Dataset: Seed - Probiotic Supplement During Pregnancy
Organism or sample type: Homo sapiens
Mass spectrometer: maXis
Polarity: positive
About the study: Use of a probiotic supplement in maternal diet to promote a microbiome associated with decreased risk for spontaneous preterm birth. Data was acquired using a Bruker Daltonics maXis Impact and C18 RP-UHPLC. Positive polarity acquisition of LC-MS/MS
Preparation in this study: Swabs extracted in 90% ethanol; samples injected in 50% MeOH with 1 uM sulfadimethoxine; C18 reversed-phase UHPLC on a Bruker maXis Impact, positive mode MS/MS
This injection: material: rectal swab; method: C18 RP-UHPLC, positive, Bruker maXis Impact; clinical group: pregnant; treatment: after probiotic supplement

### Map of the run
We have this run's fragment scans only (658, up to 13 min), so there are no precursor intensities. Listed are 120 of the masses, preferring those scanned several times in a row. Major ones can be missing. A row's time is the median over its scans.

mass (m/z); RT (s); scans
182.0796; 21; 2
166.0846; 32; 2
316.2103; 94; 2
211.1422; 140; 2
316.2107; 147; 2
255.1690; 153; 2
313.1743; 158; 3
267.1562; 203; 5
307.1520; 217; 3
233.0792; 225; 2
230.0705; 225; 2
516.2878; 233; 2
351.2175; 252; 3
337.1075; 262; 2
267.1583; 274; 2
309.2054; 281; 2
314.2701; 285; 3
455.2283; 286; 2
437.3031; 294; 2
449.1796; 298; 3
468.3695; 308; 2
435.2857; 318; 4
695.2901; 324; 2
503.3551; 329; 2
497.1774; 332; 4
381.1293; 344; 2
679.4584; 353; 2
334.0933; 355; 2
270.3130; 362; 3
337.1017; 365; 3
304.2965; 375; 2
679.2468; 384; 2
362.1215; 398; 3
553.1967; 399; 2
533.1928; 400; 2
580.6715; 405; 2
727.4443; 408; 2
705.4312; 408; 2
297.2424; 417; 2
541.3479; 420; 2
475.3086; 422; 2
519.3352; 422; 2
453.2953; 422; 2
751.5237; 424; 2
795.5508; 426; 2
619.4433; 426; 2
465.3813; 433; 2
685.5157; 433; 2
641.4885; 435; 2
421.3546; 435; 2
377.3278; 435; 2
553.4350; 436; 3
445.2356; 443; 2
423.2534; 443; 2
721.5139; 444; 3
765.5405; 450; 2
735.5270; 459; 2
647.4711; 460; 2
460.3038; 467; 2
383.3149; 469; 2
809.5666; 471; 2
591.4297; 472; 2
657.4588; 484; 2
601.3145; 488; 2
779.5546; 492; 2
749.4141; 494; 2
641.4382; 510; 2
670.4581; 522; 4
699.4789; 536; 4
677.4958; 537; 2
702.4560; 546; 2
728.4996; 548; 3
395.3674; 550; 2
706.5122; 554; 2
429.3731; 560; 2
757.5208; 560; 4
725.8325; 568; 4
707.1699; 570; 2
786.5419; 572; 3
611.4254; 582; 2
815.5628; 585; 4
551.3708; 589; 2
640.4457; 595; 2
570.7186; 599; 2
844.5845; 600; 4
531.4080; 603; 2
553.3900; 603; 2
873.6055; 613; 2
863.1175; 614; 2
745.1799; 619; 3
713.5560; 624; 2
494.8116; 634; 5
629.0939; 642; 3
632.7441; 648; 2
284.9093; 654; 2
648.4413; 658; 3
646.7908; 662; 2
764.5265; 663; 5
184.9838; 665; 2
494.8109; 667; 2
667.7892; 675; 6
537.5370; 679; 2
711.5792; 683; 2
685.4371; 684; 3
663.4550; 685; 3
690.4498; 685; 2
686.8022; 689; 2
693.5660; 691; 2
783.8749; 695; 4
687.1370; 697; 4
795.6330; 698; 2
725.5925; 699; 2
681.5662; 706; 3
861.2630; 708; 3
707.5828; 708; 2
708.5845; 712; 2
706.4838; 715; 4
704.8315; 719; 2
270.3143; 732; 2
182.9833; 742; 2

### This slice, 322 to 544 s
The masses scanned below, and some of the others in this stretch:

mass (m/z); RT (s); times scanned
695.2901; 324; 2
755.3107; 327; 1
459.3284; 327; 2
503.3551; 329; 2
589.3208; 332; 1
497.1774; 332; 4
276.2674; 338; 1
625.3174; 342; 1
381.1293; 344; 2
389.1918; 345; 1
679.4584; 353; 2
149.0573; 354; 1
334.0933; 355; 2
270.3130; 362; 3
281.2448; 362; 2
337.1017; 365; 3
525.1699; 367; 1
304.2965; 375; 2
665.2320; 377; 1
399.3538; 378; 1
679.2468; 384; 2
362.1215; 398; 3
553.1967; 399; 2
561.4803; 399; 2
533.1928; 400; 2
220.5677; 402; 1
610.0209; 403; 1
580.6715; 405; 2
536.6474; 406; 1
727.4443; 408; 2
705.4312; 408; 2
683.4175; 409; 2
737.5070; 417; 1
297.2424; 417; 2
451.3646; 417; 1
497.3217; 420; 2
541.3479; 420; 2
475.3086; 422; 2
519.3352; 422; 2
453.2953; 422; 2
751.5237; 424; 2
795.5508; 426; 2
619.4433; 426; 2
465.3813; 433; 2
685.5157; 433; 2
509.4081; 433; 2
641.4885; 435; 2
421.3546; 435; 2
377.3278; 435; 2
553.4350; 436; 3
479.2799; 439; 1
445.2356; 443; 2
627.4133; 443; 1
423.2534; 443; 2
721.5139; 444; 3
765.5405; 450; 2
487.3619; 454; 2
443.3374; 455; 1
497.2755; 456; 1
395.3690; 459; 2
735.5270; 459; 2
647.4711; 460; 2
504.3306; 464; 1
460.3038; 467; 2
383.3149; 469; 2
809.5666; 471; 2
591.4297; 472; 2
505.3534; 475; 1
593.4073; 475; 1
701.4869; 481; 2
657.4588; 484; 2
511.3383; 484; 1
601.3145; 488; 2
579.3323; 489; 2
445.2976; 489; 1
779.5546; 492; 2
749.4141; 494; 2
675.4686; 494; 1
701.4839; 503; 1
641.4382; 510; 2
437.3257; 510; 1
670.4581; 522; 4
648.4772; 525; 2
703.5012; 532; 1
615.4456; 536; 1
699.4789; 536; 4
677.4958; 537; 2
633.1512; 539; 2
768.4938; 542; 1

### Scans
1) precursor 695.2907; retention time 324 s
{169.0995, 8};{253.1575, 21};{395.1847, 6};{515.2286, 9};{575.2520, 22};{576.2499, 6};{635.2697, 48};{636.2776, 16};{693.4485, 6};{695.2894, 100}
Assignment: Mass differences fit C2H4O2 to 635.2697, C6H12O6 to 515.2286.

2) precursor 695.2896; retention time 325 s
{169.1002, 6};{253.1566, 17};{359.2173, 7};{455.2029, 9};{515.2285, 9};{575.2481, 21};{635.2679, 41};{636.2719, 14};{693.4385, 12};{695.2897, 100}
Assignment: Mass differences fit C2H4O2 to 635.2679, C6H12O6 to 515.2285.

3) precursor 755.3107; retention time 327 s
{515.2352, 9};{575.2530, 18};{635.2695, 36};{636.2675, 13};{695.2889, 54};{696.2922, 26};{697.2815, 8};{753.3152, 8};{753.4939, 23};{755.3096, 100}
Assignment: Best ion formula, uncertain: C34H52NaO17+. Confidence 0.66.
Peak assignments: 755.3096 C34H52NaO17+ (precursor); 695.2889 C32H48NaO15+ (C2H4O2 lost)

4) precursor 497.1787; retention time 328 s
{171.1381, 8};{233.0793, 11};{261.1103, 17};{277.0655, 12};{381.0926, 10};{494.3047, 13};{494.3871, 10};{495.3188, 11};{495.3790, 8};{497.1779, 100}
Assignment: The ion is C25H30NaO9+. A better scan would help confirm this.

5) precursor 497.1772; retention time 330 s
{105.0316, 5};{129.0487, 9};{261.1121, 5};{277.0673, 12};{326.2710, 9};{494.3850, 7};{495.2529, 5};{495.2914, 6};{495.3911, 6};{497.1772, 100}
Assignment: The ion is C25H30NaO9+. A better scan would help confirm this.

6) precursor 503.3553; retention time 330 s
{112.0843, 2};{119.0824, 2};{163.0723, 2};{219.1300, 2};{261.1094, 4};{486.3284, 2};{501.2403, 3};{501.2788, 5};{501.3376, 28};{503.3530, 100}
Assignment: Ranked ion formulas (unconfirmed): C26H48N4NaO4+ 0.13.

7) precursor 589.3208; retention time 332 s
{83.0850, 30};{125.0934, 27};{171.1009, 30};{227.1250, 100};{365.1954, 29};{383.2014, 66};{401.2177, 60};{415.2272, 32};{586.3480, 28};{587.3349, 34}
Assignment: The ion is C29H49O12+. A better scan would help confirm this.

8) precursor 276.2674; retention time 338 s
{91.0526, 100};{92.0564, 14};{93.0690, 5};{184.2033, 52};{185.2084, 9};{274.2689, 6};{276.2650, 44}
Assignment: [M]+ of C19H34N; a weak lead is Benzyl-dimethyl-decylammonium, CCCCCCCCCC[N+](C)(C)Cc1ccccc1 or something close to it. Confidence 0.56. Class: Benzene and substituted derivatives. A better scan would help confirm this.
Peak assignments: 93.0690 C7H9+; 91.0526 C7H7+

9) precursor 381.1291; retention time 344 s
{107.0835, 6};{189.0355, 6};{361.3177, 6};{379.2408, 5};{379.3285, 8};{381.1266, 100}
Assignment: Best ion formula, uncertain: C20H22NaO6+. A better scan would help confirm this.

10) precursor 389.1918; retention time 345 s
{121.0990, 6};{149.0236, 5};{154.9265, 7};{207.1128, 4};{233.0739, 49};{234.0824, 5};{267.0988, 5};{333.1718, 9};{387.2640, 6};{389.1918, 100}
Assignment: Best ion formula, uncertain: C20H30NaO6+. A better scan would help confirm this.

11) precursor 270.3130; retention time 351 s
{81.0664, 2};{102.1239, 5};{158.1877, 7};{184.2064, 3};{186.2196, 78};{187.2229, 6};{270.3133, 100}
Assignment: Best ion formula, uncertain: C18H40N+. A better scan would help confirm this.

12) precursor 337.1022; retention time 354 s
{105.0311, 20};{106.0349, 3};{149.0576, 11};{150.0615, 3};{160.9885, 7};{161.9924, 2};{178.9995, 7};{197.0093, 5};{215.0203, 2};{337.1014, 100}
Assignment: [M+Na]+ of C18H18O5, probably Diethylene glycol dibenzoate, O=C(OCCOCCOC(=O)c1ccccc1)c1ccccc1. Confidence 0.87. Class: Benzene and substituted derivatives.
Structure candidates for C18H18O5 [M+Na]+, most likely first: Diethylene glycol dibenzoate, O=C(OCCOCCOC(=O)c1ccccc1)c1ccccc1, p=87%; other, p=13%
Peak assignments: 337.1014 C18H18NaO5+ (precursor); 149.0576 C7H10NaO2+; 105.0311 C5H6NaO+

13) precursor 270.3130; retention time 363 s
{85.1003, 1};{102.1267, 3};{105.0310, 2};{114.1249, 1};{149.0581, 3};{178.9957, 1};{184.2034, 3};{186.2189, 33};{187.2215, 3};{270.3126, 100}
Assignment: Best ion formula, uncertain: C18H40N+. A better scan would help confirm this.

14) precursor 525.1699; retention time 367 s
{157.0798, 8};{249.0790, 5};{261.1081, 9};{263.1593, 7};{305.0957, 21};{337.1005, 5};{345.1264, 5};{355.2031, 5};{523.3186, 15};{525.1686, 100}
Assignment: Ion C26H30NaO10+, likely [M+Na]+ of C26H30O10; structure open. This ion alone may not settle the call. Confidence 0.82.
Peak assignments: 525.1686 C26H30NaO10+ (precursor); 305.0957 C23H13O+; 263.1593 C14H24NaO3+; 261.1081 C13H18NaO4+; 249.0790 C13H13O5+

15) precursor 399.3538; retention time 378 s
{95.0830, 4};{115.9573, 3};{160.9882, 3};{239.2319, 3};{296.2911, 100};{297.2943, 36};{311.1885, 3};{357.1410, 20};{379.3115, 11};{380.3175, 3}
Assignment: Best ion formula, uncertain: C23H47N2O3+. A better scan would help confirm this. Much of the strong signal is not assigned to this ion.

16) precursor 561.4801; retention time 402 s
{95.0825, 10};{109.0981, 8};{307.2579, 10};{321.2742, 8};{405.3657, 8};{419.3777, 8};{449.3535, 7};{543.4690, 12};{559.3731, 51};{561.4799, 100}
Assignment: Mass differences fit H2O to 543.4690.

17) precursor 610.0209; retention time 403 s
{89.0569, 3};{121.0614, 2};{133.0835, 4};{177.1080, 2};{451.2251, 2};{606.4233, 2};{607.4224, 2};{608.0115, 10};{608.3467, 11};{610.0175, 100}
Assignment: Unknown.

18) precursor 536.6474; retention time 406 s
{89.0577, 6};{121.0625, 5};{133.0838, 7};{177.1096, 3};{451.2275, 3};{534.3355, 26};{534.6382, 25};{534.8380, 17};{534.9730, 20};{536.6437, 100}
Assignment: Likely inorganic or metal-containing ion. A better scan would help confirm this. Confidence 0.68.

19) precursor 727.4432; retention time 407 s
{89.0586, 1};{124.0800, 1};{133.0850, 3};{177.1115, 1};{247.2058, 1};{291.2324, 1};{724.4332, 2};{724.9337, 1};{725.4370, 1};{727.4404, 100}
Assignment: Small ions: 89.0586 C4H9O2+. Ranked ion formulas (unconfirmed): C35H67O15+ 0.11.

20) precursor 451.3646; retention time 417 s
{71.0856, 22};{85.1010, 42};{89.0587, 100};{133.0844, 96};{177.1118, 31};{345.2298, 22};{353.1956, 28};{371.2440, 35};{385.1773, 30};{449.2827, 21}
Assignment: Ion C24H51O7+, likely [M+H]+ of C24H50O7; structure open. Confidence 0.86.
Structure candidates for C24H50O7 [M+H]+, most likely first: Hexaethylene glycol monododecyl ether, CCCCCCCCCCCCOCCOCCOCCOCCOCCOCCO, p=44%; CCCCCCOCCOCCOCCOCCOCCOCCOCCCCCC, p=7%; CCCCCCCCOCCOCCOCCOCCOCCOCCCCCCO, p=5%; other, p=44%
Peak assignments: 85.1010 C6H13+; 71.0856 C5H11+

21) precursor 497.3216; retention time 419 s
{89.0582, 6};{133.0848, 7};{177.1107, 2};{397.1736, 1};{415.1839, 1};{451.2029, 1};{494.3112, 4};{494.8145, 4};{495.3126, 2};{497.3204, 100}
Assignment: Small ions: 89.0582 C4H9O2+.

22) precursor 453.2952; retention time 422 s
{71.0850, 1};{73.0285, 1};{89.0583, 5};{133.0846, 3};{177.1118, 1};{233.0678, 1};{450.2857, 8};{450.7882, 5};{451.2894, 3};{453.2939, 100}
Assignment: Small ions: 89.0583 C4H9O2+, 73.0285 C3H5O2+, 71.0850 C5H11+.

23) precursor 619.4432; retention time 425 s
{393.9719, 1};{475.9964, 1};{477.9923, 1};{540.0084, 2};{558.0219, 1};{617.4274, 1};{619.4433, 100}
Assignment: The ion is C31H64NaO10+. This ion alone may not settle the call.

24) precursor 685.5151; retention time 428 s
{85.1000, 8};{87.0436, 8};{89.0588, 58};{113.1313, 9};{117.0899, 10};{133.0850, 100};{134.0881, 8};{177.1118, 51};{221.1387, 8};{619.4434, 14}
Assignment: [M+H]+ of C35H72O12; a weak lead is CCCCCCCCCCCCCOCCOCCOCCOCCOCCOCCOCCOCCOCCOCCOCCO or something close to it. Confidence 0.50. Class: Organooxygen compounds.
Structure candidates for C35H72O12 [M+H]+, most likely first: CCCCCCCCCCCCCOCCOCCOCCOCCOCCOCCOCCOCCOCCOCCOCCO, p=42%; CC(C)CCCCCCCCCCOCCOCCOCCOCCOCCOCCOCCOCCOCCOCCOCCO, p=5%; other, p=53%
Peak assignments: 619.4434 C33H63O10+; 221.1387 C10H21O5+; 177.1118 C8H17O4+; 133.0850 C6H13O3+; 117.0899 C6H13O2+; 113.1313 C8H17+; 89.0588 C4H9O2+; 87.0436 C4H7O2+; 85.1000 C6H13+

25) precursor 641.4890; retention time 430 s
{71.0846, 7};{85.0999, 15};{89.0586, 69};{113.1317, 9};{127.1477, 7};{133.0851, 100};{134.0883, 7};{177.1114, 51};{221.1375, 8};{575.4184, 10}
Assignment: [M+H]+ of C33H68O11; a weak lead is C13-Alcohol-10-ethoxylate, CCCCCCCCCCCCCOCCOCCOCCOCCOCCOCCOCCOCCOCCOCCO or something close to it. Confidence 0.51. Class: Organooxygen compounds.
Structure candidates for C33H68O11 [M+H]+, most likely first: C13-Alcohol-10-ethoxylate, CCCCCCCCCCCCCOCCOCCOCCOCCOCCOCCOCCOCCOCCOCCO, p=34%; CC(C)CCCCCCCCCCOCCOCCOCCOCCOCCOCCOCCOCCOCCOCCO, p=3%; other, p=63%
Peak assignments: 575.4184 C31H59O9+; 221.1375 C10H21O5+; 177.1114 C8H17O4+; 133.0851 C6H13O3+; 127.1477 C9H19+; 113.1317 C8H17+; 89.0586 C4H9O2+; 85.0999 C6H13+; 71.0846 C5H11+

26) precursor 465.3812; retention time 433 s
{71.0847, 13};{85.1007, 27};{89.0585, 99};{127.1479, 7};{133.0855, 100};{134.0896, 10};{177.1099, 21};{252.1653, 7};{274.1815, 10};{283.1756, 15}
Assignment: [M+H]+ of C25H52O7; a weak lead is CCCCCCCCCCCCCOCCOCCOCCOCCOCCOCCO or something close to it. Confidence 0.50. Class: Organooxygen compounds.
Structure candidates for C25H52O7 [M+H]+, most likely first: CCCCCCCCCCCCCOCCOCCOCCOCCOCCOCCO, p=42%; CC(C)CCCCCCCCCCOCCOCCOCCOCCOCCOCCO, p=5%; other, p=53%
Peak assignments: 283.1756 C12H27O7+; 127.1479 C9H19+; 85.1007 C6H13+; 71.0847 C5H11+

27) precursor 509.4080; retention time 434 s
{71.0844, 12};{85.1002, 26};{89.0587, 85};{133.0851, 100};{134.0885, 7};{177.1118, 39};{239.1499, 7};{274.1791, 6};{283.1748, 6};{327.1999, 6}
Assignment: Ion C27H57O8+, likely [M+H]+ of C27H56O8; structure open. Confidence 0.89. Class: Organooxygen compounds. A better scan would help confirm this.
Structure candidates for C27H56O8 [M+H]+, most likely first: CCCCCCCCCCCCCOCCOCCOCCOCCOCCOCCOCCO, p=14%; CCCCCCCCCCCC(C)OCCOCCOCCOCCOCCOCCOCCO (in silico), p=6%; CC(C)CCCCCCCCCCOCCOCCOCCOCCOCCOCCOCCO, p=3%; other, p=77%
Peak assignments: 327.1999 C14H31O8+; 283.1748 C12H27O7+; 239.1499 C10H23O6+; 85.1002 C6H13+; 71.0844 C5H11+

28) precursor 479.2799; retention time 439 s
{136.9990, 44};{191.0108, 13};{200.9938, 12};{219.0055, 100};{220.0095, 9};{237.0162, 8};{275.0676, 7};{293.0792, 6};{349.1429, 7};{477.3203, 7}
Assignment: Ranked ion formulas (unconfirmed): C23H44O8P+ 0.28.

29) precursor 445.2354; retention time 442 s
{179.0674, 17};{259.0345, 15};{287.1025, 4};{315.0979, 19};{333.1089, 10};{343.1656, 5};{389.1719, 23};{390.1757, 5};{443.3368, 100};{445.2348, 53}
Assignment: Best ion formula, uncertain: C20H39NaO7P+.

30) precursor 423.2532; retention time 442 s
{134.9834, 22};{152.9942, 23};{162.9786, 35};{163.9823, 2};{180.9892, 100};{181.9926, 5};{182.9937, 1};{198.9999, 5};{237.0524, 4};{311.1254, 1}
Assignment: Tentatively dibutyl 2-dibutoxyphosphorylbutanedioate, CCCCOC(=O)CC(C(=O)OCCCC)P(=O)(OCCCC)OCCCC (C20H39O7P, [M+H]+). Confidence 0.64. Class: Organic phosphonic acids and derivatives.
Structure candidates for C20H39O7P [M+H]+, most likely first: dibutyl 2-dibutoxyphosphorylbutanedioate, CCCCOC(=O)CC(C(=O)OCCCC)P(=O)(OCCCC)OCCCC, p=64%; other, p=36%
Peak assignments: 237.0524 C8H14O6P+; 198.9999 C4H8O7P+; 180.9892 C4H6O6P+; 162.9786 C4H4O5P+; 152.9942 C3H6O5P+; 134.9834 C3H4O4P+

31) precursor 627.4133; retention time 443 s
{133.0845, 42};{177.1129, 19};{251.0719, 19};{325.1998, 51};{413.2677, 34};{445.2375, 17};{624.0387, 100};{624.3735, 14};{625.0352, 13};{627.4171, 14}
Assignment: No annotation.

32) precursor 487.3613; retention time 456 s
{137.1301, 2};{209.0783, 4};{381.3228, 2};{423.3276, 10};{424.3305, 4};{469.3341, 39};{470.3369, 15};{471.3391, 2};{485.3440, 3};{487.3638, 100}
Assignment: Ranked ion formulas (unconfirmed): C28H47N4O3+ 0.24.

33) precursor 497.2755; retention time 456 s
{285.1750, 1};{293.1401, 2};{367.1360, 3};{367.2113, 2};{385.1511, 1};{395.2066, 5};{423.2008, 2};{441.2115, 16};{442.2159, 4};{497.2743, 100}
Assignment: Best ion formula, uncertain: C28H43NaO4P+. This ion alone may not settle the call.

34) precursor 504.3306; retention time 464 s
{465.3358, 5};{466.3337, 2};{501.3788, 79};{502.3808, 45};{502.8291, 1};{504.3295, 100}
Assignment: Best ion formula, uncertain: C29H47NO4P+. A better scan would help confirm this. Much of the strong signal is not assigned to this ion.

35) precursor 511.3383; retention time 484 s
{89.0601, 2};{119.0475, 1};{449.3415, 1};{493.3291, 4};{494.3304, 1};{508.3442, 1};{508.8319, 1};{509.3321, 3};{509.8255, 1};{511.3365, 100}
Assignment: Mass differences fit H2O to 493.3291. Ranked ion formulas (unconfirmed): C32H47O5+ 0.51. If C32H47O5+: assigned ions: 493.3291 C32H45O4+, 449.3415 C31H45O2+, 119.0475 C8H7O+.

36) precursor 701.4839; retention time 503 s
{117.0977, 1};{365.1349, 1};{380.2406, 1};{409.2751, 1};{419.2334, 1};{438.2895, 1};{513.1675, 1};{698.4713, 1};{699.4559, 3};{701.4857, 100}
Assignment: Ranked ion formulas (unconfirmed): C44H60F3N4+ 0.16.

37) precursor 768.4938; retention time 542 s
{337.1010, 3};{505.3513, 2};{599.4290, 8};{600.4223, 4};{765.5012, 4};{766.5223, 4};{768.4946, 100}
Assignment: Best ion formula, uncertain: C41H70NO12+. Confidence 0.39.
Peak assignments: 768.4946 C41H70NO12+ (precursor); 600.4223 C36H58NO6+; 599.4290 C37H59O6+; 505.3513 C30H49O6+

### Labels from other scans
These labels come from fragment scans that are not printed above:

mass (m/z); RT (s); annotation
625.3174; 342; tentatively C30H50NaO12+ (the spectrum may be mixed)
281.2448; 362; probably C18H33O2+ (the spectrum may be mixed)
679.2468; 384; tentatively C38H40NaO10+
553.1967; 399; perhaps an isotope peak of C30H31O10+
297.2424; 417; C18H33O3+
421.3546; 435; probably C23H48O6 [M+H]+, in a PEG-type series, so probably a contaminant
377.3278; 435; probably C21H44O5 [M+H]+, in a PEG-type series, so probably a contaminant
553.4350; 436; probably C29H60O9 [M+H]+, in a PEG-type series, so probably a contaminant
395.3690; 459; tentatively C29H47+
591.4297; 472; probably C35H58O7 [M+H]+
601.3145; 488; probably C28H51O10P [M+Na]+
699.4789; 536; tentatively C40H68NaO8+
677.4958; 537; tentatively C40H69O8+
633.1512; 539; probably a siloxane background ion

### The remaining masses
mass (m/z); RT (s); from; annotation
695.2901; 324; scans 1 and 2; unassigned
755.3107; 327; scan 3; tentatively C34H52NaO17+
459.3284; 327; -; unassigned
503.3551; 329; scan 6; unassigned
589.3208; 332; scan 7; probably C29H49O12+
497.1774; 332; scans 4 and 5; probably C25H30NaO9+
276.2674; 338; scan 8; tentatively Benzyl-dimethyl-decylammonium or an isomer, C19H34N [M]+, usually a lab contaminant
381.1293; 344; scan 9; tentatively C20H22NaO6+
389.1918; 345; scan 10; tentatively C20H30NaO6+
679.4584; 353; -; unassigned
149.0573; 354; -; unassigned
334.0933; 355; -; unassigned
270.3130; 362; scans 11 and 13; tentatively C18H40N+
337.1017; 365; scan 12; likely Diethylene glycol dibenzoate, C18H18O5 [M+Na]+, usually a lab contaminant
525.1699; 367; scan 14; probably C26H30O10 [M+Na]+
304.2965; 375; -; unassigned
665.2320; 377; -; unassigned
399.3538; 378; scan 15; tentatively C23H47N2O3+ (the spectrum may be mixed)
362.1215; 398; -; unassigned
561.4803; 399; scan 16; unassigned
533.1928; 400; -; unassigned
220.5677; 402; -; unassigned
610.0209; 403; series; probably a PEG-type polymer or detergent, one of a series 44.026 Da apart in neutral mass
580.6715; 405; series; probably a PEG-type polymer or detergent, one of a series 44.026 Da apart in neutral mass
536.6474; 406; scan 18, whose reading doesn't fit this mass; probably a PEG-type polymer or detergent, one of a series 44.026 Da apart in neutral mass
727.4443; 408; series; probably a PEG-type polymer or detergent, one of a series 44.026 Da apart in neutral mass
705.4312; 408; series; probably a PEG-type polymer or detergent, one of a series 44.026 Da apart in neutral mass
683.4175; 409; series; probably a PEG-type polymer or detergent, one of a series 44.026 Da apart in neutral mass
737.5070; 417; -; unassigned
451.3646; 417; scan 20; probably C24H50O7 [M+H]+
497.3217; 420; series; probably a PEG-type polymer or detergent, one of a series 44.026 Da apart in neutral mass
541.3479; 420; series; probably a PEG-type polymer or detergent, one of a series 44.026 Da apart in neutral mass
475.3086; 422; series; probably a PEG-type polymer or detergent, one of a series 44.026 Da apart in neutral mass
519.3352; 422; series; probably a PEG-type polymer or detergent, one of a series 44.026 Da apart in neutral mass
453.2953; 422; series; probably a PEG-type polymer or detergent, one of a series 44.026 Da apart in neutral mass
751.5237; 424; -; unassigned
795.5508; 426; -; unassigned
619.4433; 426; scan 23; probably C31H64NaO10+
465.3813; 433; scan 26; tentatively CCCCCCCCCCCCCOCCOCCOCCOCCOCCOCCO or an isomer, C25H52O7 [M+H]+, usually a lab contaminant
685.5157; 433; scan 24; tentatively CCCCCCCCCCCCCOCCOCCOCCOCCOCCOCCOCCOCCOCCOCCOCCO or an isomer, C35H72O12 [M+H]+, usually a lab contaminant
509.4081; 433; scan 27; probably C27H56O8 [M+H]+, in a PEG-type series, so probably a contaminant
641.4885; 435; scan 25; tentatively C13-Alcohol-10-ethoxylate or an isomer, C33H68O11 [M+H]+, usually a lab contaminant
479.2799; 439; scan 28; unassigned
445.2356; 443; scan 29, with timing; probably [M+Na]+ of the molecule that gives 423.2534 (tentatively dibutyl 2-dibutoxyphosphorylbutanedioate), usually a lab contaminant
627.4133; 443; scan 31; unassigned
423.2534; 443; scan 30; tentatively dibutyl 2-dibutoxyphosphorylbutanedioate, C20H39O7P [M+H]+, usually a lab contaminant
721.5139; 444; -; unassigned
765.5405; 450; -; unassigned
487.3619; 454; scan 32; unassigned
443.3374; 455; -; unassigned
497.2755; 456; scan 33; tentatively C28H43NaO4P+
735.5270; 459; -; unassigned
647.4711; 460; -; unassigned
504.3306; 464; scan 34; tentatively C29H47NO4P+ (the spectrum may be mixed), in a PEG-type series, so probably a contaminant
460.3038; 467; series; probably a PEG-type polymer or detergent, one of a series 44.026 Da apart in neutral mass
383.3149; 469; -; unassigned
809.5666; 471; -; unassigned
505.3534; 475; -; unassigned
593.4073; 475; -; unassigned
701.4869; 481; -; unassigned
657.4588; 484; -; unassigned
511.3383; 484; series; probably a PEG-type polymer or detergent, one of a series 44.026 Da apart in neutral mass
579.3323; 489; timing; probably [M+H]+ of the molecule that gives 601.3145 (C28H51O10P)
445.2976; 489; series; probably a PEG-type polymer or detergent, one of a series 44.026 Da apart in neutral mass
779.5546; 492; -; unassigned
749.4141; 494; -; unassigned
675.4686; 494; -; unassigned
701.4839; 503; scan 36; unassigned
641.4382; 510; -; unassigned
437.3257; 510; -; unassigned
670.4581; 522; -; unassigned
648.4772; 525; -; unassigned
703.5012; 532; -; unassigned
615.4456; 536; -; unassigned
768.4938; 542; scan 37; tentatively C41H70NO12+, in a PEG-type series, so probably a contaminant

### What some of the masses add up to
- At 443 s, 2 masses probably come from one molecule, tentatively dibutyl 2-dibutoxyphosphorylbutanedioate (C20H39O7P), usually a lab contaminant: 423.2534 [M+H]+ and 445.2356 [M+Na]+.
- At 488 s, 2 masses probably come from one molecule, C28H51O10P: 601.3145 [M+Na]+ and 579.3323 [M+H]+.